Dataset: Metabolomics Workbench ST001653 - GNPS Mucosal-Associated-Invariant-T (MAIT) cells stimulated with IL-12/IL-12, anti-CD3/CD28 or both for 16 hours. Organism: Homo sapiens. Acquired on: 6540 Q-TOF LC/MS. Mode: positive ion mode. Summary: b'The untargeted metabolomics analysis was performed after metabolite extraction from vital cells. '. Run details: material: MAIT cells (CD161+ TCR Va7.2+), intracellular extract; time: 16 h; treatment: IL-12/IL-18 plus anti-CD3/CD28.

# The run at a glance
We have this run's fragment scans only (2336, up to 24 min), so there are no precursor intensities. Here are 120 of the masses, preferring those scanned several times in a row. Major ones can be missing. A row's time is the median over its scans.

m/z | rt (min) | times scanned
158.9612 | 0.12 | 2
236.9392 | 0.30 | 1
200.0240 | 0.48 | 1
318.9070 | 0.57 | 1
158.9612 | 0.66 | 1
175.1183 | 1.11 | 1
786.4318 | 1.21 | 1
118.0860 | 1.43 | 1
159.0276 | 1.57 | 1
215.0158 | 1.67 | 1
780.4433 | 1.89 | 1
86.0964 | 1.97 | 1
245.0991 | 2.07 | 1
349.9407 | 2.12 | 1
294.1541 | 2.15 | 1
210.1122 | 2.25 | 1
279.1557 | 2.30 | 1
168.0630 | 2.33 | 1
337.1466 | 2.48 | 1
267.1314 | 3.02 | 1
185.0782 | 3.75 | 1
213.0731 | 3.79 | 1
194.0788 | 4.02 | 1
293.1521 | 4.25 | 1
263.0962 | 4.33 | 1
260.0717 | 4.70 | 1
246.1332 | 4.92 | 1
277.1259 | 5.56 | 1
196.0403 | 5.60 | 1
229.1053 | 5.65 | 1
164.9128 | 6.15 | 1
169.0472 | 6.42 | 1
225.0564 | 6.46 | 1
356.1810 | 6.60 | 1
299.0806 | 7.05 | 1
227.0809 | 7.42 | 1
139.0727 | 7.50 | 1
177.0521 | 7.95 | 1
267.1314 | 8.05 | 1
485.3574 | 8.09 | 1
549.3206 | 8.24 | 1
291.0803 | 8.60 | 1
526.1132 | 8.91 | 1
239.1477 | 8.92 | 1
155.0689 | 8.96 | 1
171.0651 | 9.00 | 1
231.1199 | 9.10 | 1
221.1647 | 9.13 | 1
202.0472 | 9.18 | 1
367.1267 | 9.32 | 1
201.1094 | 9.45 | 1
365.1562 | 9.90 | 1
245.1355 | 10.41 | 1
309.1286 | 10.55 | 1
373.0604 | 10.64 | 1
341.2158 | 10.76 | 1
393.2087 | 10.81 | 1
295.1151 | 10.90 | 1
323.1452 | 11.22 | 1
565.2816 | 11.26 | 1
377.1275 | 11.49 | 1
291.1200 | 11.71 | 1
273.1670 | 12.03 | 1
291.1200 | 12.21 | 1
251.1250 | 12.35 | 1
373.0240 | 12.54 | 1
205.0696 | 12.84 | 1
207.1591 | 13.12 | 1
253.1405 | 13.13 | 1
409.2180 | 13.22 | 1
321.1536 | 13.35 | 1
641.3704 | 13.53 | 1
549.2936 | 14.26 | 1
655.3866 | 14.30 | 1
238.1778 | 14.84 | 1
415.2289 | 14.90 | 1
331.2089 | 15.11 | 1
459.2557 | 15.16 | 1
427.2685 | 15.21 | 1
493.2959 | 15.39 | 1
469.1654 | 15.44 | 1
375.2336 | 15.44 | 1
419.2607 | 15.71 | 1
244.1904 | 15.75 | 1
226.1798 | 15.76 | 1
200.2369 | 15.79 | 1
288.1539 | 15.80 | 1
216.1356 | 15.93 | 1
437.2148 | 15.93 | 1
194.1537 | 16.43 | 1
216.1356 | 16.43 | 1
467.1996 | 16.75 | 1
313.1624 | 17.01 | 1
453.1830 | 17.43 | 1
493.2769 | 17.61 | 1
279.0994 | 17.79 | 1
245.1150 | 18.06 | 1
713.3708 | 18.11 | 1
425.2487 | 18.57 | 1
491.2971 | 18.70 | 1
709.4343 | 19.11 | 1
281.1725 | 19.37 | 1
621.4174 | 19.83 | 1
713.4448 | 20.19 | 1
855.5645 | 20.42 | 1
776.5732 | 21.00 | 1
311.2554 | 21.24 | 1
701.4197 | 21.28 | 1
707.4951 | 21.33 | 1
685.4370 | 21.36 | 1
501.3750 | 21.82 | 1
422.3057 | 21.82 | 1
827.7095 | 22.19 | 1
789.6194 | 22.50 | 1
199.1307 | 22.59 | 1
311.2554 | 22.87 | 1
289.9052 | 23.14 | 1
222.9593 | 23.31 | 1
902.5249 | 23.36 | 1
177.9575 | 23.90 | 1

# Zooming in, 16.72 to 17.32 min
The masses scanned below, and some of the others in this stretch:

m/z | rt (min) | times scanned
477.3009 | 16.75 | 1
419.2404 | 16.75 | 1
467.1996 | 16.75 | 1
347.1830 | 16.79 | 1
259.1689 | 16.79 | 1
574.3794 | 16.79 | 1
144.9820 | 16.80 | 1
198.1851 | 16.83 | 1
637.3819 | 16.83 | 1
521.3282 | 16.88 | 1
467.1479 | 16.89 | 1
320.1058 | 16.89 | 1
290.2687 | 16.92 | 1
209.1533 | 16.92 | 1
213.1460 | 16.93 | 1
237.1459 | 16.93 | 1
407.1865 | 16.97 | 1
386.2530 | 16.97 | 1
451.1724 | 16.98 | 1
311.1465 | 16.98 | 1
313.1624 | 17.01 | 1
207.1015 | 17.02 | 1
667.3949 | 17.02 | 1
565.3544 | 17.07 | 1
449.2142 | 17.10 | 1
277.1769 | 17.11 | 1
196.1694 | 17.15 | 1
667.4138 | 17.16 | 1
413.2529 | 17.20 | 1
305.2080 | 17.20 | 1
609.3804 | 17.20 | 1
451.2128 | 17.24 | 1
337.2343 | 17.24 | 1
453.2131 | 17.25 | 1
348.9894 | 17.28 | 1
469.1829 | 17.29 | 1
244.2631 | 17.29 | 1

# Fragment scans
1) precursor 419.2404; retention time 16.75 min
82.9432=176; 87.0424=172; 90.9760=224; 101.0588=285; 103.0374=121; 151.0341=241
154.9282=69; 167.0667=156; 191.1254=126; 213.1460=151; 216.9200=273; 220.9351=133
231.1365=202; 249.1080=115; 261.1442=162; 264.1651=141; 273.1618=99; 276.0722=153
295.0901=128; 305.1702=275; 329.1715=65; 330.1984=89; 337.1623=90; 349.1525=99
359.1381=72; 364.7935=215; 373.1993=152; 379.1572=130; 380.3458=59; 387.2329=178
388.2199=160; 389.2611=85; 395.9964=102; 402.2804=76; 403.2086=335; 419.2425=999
Ion formula probably C22H36NaO6+.

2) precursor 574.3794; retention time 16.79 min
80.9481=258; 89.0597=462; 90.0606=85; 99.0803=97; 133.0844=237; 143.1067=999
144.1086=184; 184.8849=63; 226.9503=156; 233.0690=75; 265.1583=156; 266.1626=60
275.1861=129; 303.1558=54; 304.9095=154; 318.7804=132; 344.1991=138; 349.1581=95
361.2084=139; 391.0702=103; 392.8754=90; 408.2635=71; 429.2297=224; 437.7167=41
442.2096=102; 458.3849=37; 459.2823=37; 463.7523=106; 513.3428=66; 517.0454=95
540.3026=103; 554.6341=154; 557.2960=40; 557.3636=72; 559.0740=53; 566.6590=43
Ion formula probably C26H56NO12+.

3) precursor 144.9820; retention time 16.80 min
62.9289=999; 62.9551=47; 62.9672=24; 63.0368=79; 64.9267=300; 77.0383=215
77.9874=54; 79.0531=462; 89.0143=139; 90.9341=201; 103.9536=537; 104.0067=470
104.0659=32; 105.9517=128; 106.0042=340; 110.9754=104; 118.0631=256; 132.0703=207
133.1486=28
Reads as inorganic or metal-containing ion. Confidence 0.80.

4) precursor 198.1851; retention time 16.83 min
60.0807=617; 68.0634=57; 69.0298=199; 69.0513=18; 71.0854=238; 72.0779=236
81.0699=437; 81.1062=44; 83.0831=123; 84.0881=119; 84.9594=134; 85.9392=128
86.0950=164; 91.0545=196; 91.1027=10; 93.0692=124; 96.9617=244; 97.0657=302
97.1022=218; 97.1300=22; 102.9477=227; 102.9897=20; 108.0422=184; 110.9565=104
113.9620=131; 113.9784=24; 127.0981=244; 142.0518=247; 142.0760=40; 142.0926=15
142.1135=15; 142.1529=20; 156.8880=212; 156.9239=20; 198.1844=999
Likely formula C12H23NO ([M+H]+, ion C12H24NO+).

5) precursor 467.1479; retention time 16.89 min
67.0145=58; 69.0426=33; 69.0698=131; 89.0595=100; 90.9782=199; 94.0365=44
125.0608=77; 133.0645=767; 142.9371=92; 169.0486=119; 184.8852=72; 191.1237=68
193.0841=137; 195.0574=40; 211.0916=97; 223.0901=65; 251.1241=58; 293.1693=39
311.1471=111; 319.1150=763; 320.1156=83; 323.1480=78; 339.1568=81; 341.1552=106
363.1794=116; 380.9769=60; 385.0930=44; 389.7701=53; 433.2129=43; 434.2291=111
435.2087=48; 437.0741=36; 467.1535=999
Low-mass fragments fit 89.0595 C4H9O2+, 69.0698 C5H9+.

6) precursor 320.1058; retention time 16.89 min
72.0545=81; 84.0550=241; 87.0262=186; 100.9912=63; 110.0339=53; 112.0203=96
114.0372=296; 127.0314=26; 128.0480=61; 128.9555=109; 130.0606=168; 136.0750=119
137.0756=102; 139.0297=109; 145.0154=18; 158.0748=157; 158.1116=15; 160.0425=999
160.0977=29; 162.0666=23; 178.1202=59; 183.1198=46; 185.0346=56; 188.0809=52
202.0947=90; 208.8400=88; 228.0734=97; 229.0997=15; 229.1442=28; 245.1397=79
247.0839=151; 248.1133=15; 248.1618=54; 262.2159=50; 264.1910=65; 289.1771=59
Ion formula probably C15H18N3O3S+. Confidence 0.56.
Assigned peaks:
  188.0809 C10H10N3O+
  160.0425 C6H10NO2S+
  158.0748 C6H12N3S+
  136.0750 C8H10NO+
  130.0606 C4H8N3O2+
  114.0372 C5H8NS+
  110.0339 C4H4N3O+
  87.0262 C4H7S+
  84.0550 C3H6N3+

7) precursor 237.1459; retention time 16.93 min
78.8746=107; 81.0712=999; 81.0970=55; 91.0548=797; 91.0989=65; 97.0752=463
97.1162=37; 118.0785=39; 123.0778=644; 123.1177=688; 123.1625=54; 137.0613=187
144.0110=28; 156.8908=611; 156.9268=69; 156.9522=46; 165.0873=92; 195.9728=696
Unknown.

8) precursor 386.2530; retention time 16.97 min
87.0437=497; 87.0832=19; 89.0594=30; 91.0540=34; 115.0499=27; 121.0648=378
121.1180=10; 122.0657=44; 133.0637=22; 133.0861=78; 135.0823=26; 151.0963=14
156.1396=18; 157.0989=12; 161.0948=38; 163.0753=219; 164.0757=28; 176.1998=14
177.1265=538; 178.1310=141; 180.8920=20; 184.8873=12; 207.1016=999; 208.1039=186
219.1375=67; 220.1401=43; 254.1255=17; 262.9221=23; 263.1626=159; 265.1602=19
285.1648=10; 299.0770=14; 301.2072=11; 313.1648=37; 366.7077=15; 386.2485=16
Likely Cc1cc(CCC(=O)OCCOCCOCCO)cc(C(C)(C)C)c1O (C20H32O6, [M+NH4]+). Confidence 0.78. Likely class: Benzene and substituted derivatives.
Ranked candidates for C20H32O6 [M+NH4]+:
  Cc1cc(CCC(=O)OCCOCCOCCO)cc(C(C)(C)C)c1O: 78%
  other: 22%
Assigned peaks:
  207.1016 C12H15O3+
  177.1265 C12H17O+ from *Cc1cc(C)c(O)c(C(C)(C)C)c1
  163.0753 C10H11O2+
  133.0861 C6H13O3+ from *CCOCCOCCO
  121.0648 C8H9O+
  87.0437 C4H7O2+

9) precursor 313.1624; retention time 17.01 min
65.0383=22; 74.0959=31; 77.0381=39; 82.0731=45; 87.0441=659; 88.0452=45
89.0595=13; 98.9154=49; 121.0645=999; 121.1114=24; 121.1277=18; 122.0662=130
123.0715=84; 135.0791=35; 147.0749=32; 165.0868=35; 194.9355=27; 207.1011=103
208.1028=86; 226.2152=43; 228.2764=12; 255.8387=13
Low-mass fragments fit 87.0441 C4H7O2+. Candidate ion formulas, none certain: C16H25O6+ 0.09.

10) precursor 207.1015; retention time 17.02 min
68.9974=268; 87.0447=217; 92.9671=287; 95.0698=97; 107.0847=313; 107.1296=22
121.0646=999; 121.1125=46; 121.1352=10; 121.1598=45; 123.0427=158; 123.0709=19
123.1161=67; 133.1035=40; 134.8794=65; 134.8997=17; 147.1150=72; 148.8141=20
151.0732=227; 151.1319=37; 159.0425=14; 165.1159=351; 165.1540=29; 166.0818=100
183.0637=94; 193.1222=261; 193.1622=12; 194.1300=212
Ion formula probably C12H15O3+. Confidence 0.86.
Assigned peaks:
  123.1161 C9H15+
  121.0646 C8H9O+
  107.0847 C8H11+
  87.0447 C4H7O2+
  68.9974 C3HO2+

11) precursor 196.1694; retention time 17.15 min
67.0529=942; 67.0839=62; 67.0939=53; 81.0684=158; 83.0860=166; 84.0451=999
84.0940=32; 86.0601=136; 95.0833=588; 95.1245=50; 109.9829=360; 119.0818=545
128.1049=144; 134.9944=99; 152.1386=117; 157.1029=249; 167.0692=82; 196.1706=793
Ion formula C12H22NO+; adduct and structure open. A better scan would help confirm this.

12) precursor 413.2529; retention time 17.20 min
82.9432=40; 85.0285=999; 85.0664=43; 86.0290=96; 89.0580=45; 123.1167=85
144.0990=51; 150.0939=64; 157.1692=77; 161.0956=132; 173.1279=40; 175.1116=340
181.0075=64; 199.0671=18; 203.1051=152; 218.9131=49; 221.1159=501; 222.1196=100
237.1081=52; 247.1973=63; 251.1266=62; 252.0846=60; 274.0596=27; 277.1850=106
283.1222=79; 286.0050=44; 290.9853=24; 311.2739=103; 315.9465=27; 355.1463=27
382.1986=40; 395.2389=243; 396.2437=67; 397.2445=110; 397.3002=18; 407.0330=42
Ion formula probably C22H37O7+. Confidence 0.58.
Assigned peaks:
  251.1266 C14H19O4+
  221.1159 C13H17O3+
  175.1116 C12H15O+
  161.0956 C11H13O+
  123.1167 C9H15+
  85.0285 C4H5O2+

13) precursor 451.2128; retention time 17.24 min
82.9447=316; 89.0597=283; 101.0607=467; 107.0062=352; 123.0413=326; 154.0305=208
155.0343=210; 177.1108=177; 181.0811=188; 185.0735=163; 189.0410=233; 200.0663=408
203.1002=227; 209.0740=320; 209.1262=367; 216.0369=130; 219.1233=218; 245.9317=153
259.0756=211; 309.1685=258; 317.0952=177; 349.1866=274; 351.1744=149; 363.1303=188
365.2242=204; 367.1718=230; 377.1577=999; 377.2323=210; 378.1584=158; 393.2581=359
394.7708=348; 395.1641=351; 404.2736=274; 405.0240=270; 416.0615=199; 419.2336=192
Low-mass fragments fit 155.0343 C7H7O4+, 89.0597 C4H9O2+. Commonly read as 89.0597 (polyethylene glycol unit), though other structures fit.

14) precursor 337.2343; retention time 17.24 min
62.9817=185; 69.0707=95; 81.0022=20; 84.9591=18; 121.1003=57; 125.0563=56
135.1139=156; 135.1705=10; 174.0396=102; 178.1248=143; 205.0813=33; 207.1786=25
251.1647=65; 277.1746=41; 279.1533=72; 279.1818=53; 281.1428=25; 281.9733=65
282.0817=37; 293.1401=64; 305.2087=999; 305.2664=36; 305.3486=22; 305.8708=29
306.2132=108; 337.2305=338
Ion formula probably C18H34NaO4+. Confidence 0.87.
Ranked candidates for C18H34O4 [M+Na]+:
  Dibutyl sebacate, CCCCOC(=O)CCCCCCCCC(=O)OCCCC: 24%
  other: 76%
Assigned peaks:
  305.2087 C17H30NaO3+
  125.0563 C5H10NaO2+
  121.1003 C9H13+
  69.0707 C5H9+

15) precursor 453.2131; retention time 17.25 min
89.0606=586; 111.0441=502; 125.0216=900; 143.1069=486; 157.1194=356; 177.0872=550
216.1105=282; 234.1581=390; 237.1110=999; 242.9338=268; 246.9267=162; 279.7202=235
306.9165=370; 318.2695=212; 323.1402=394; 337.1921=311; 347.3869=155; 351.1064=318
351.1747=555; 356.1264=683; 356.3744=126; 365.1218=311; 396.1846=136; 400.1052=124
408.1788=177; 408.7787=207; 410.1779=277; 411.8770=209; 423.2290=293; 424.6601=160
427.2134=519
Low-mass fragments fit 143.1069 C8H15O2+, 111.0441 C6H7O2+, 89.0606 C4H9O2+. Commonly read as 89.0606 (polyethylene glycol unit), though other structures fit.

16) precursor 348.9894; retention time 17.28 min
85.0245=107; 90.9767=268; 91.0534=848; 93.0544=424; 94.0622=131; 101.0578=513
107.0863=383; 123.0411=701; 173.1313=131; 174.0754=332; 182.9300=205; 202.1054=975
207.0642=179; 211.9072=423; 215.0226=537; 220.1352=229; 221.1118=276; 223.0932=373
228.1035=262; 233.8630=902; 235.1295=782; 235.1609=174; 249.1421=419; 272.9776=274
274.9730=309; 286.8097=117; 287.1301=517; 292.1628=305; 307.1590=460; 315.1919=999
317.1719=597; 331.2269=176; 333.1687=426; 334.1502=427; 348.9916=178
Low-mass fragments fit 107.0863 C8H11+, 93.0544 C3H9O3+, 91.0534 C7H7+. Commonly read as 91.0534 (benzyl or tropylium), though other structures fit.

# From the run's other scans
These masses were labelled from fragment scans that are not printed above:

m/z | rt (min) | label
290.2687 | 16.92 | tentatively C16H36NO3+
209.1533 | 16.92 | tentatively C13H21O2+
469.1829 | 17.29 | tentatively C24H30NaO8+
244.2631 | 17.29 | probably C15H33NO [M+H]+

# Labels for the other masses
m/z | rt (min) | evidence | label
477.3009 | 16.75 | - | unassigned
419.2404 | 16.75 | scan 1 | tentatively C22H36NaO6+
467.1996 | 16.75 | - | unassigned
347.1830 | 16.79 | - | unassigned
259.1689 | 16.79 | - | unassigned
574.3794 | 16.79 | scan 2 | tentatively C26H56NO12+
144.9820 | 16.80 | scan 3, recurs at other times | probably an inorganic or metal-containing ion (perhaps background, or a peak's tail)
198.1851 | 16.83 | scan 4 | probably C12H23NO [M+H]+
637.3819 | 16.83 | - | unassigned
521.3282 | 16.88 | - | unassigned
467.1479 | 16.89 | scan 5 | unassigned
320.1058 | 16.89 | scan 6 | tentatively C15H18N3O3S+
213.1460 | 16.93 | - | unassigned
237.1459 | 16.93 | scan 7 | unassigned
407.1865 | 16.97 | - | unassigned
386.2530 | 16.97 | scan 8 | likely Cc1cc(CCC(=O)OCCOCCOCCO)cc(C(C)(C)C)c1O, C20H32O6 [M+NH4]+, usually a lab contaminant
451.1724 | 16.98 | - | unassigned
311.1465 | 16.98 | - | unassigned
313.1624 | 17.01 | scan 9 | unassigned
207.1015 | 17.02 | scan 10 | tentatively C12H15O3+
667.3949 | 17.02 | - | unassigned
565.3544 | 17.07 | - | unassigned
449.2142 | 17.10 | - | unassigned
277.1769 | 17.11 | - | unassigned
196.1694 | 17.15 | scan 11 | probably C12H22NO+
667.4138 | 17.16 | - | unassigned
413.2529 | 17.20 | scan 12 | tentatively C22H37O7+
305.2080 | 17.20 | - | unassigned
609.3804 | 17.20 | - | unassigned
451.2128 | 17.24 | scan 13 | unassigned
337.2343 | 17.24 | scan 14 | tentatively C18H34NaO4+
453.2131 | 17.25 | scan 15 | unassigned
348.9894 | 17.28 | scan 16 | unassigned